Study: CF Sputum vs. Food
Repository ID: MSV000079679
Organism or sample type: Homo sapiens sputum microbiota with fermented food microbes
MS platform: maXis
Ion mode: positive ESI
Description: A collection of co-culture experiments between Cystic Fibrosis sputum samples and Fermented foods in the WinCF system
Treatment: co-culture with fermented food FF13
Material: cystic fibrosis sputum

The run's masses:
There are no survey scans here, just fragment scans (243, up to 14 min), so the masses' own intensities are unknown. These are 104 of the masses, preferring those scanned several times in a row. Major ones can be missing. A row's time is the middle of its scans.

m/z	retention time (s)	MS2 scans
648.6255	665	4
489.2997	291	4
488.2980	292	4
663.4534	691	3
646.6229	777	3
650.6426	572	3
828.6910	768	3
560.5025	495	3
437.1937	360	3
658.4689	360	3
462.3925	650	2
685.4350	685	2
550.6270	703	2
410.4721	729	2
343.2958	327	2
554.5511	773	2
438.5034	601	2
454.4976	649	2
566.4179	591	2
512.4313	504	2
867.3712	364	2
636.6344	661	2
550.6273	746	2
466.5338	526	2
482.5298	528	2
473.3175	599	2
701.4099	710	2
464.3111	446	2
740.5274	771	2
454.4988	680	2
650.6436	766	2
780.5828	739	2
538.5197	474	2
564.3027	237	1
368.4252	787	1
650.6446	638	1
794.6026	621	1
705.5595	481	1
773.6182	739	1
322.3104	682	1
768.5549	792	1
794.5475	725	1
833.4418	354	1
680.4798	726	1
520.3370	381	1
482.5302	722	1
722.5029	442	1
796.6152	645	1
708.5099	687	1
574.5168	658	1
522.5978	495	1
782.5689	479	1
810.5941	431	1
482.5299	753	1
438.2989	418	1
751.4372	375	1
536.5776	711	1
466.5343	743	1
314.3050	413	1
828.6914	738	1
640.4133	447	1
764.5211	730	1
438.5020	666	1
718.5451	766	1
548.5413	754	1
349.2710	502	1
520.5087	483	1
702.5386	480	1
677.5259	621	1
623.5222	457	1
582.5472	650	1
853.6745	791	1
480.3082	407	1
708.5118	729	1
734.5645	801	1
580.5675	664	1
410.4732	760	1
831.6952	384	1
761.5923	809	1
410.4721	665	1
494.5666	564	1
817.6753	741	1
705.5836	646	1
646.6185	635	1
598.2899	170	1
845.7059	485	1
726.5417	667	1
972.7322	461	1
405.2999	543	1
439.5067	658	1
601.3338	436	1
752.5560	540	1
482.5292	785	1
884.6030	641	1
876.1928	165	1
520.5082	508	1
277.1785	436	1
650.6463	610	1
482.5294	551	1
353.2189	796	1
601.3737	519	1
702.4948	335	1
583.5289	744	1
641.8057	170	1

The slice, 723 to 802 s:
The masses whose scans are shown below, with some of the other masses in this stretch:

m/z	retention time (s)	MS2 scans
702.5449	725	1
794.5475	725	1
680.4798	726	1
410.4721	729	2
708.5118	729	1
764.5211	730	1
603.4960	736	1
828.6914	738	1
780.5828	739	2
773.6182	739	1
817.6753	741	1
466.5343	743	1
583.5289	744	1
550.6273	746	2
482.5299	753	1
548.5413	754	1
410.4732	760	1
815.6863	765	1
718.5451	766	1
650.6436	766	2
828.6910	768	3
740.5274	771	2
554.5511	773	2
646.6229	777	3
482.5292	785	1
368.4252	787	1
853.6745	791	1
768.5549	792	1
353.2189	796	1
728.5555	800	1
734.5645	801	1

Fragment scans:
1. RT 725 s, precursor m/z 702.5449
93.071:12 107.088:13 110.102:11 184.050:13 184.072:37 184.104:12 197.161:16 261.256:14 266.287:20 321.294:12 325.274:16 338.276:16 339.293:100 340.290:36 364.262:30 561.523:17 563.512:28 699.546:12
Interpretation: Composition C39H77NO7P+; not identified further.

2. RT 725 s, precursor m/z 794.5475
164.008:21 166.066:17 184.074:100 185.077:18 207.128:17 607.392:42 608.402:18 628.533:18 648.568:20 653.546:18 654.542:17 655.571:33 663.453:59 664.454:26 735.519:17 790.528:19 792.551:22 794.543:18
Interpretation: No confident formula. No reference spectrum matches.

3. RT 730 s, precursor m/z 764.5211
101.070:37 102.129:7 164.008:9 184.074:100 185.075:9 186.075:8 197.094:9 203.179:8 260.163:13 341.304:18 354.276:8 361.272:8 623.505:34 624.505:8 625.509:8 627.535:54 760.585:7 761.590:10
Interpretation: Best ion formula, uncertain: C43H75NO8P+. Likely class: Glycerophospholipids.
Peak assignments:
  197.094: C7H18O4P+
  203.179: C15H23+
  354.276: C17H41NO4P+
  623.505: C41H67O4+
  627.535: C41H71O4+

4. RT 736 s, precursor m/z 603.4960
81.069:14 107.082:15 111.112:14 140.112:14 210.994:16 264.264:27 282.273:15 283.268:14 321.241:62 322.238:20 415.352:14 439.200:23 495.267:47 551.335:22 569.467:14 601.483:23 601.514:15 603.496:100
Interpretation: Low-mass fragments fit 107.082 C3H11N2O2+, 81.069 C6H9+. No confident formula. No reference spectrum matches.

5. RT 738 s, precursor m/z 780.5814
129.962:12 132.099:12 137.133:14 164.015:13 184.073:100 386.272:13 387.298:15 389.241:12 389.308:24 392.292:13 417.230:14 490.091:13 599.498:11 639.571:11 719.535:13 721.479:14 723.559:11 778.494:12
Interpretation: Best ion formula, uncertain: C45H81NO7P+.

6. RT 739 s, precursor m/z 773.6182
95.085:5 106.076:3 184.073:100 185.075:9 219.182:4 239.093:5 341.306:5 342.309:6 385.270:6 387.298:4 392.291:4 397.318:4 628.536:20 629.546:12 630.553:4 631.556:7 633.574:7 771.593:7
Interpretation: Best ion formula, uncertain: C43H86N2O7P+.
Peak assignments:
  95.085: C7H11+
  341.306: C21H41O3+

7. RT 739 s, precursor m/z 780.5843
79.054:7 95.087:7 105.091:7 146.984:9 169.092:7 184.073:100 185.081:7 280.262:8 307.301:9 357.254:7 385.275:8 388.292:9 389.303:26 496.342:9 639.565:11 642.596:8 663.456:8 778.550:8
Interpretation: Precursor loses C2H8NO4P to 639.565. Low-mass fragments fit 105.091 C5H13O2+, 79.054 C6H7+. No confident formula. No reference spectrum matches.

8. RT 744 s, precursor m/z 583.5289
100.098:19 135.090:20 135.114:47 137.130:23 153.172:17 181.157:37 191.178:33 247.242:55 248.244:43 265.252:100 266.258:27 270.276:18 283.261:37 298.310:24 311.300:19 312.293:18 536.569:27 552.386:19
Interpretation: Best ion formula, uncertain: C36H71O5+. Much of the strong signal is not assigned to this ion.

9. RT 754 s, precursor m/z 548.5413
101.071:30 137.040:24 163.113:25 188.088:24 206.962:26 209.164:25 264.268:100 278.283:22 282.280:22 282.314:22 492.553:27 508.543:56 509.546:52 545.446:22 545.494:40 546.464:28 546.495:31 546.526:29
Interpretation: [M+H-H2O]+ of Cer 18:1;O2/18:0, C36H71NO3 (rule-based lipid annotation).
Peak assignments:
  264.268: C18H34N+
  282.280: C18H36NO+
  492.553: C34H70N+ loss of C2O2

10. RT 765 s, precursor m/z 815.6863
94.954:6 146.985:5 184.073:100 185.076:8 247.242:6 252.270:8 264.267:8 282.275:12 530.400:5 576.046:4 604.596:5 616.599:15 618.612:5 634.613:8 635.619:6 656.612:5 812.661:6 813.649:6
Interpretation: Tentatively the lipid SM 41:3;O2 (C46H89N2O6P, [M+NH4]+). The selected precursor is its M+1 isotope peak.

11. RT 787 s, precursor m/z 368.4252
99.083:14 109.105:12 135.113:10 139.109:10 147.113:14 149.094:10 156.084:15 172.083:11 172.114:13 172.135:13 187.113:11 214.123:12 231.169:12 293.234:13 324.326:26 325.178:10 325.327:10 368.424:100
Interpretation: Best ion formula, uncertain: C25H54N+. Much of the strong signal is not assigned to this ion.

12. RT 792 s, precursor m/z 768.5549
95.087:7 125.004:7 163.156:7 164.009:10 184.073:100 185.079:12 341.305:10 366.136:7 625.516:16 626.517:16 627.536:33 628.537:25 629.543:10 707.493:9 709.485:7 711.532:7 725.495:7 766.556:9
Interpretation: Composition C43H79NO8P+; not identified further.
Peak assignments:
  341.305: C21H41O3+
  625.516: C34H74O7P+
  626.517: C40H68NO4+
  627.536: C41H71O4+
  709.485: C40H70O8P+ loss of C3H9N
  711.532: C41H76O7P+ loss of C2H3NO

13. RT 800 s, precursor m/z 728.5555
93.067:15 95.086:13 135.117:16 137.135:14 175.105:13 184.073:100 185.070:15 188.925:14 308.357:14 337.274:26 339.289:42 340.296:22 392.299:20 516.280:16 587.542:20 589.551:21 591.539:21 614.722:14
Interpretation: Level 4: C41H79NO7P+.
Peak assignments:
  95.086: C7H11+
  135.117: C10H15+
  337.274: C21H37O3+
  339.289: C21H39O3+
  587.542: C39H71O3+
  591.539: C38H71O4+

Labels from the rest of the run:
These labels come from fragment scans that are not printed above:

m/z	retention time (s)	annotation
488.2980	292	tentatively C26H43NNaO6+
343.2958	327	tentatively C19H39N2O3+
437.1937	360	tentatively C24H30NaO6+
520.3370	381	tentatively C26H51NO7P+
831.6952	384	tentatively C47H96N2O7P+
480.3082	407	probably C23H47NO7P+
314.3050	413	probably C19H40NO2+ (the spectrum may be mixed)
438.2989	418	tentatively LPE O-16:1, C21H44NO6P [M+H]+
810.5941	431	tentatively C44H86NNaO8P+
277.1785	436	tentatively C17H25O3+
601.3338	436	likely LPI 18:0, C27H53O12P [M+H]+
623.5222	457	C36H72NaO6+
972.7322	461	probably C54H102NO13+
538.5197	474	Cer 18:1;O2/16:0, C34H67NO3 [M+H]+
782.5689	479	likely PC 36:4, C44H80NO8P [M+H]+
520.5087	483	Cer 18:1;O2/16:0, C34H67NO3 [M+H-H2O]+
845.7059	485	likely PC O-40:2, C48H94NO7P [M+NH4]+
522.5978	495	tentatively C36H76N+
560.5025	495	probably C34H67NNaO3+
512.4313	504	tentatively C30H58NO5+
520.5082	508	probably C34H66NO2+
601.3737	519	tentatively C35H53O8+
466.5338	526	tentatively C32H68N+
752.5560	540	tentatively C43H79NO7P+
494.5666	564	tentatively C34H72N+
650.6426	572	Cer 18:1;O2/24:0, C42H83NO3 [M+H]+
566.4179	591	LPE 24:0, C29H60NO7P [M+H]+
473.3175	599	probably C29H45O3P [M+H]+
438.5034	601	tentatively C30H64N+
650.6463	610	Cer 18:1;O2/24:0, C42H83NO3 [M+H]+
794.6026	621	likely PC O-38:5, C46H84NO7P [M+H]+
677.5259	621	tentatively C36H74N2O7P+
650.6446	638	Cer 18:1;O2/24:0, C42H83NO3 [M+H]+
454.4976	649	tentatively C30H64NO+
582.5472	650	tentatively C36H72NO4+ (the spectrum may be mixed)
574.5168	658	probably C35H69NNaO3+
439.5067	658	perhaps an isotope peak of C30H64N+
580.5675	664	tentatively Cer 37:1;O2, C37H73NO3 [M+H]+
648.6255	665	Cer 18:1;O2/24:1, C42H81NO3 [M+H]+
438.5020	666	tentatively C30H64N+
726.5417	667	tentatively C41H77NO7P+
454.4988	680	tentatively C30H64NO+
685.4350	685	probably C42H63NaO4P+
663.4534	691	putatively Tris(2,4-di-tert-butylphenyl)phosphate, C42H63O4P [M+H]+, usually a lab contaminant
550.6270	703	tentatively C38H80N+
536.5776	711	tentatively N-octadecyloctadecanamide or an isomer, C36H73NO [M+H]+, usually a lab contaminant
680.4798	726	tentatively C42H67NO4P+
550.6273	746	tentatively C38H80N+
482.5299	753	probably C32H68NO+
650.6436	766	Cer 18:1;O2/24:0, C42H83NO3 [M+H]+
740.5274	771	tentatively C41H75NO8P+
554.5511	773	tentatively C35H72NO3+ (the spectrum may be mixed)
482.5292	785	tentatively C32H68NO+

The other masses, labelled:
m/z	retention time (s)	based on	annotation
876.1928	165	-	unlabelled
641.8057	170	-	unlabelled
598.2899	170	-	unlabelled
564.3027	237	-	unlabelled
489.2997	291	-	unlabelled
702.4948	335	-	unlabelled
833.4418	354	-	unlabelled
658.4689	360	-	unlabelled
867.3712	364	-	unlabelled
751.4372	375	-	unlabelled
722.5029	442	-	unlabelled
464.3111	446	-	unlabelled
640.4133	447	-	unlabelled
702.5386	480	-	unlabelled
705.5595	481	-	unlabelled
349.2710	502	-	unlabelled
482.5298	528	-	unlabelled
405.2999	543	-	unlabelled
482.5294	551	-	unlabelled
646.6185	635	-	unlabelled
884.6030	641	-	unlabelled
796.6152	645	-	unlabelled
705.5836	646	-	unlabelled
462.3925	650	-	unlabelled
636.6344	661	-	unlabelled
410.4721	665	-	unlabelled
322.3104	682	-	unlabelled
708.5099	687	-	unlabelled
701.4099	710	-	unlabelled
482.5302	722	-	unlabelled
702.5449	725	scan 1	probably C39H77NO7P+
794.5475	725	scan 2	unlabelled
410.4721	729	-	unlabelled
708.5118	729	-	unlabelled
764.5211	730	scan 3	tentatively C43H75NO8P+
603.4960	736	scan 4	unlabelled
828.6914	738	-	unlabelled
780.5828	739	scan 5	perhaps an isotope peak of C45H81NO7P+
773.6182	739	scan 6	tentatively C43H86N2O7P+
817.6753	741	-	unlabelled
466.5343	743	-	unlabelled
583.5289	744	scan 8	tentatively C36H71O5+ (the spectrum may be mixed)
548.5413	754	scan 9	Cer 18:1;O2/18:0, C36H71NO3 [M+H-H2O]+
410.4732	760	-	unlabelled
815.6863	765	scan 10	perhaps an isotope peak of C46H93N3O6P+
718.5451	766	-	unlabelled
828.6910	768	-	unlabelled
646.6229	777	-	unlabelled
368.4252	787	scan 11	tentatively C25H54N+ (the spectrum may be mixed)
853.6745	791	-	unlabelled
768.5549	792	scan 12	C43H79NO8P+
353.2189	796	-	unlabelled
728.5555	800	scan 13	C41H79NO7P+
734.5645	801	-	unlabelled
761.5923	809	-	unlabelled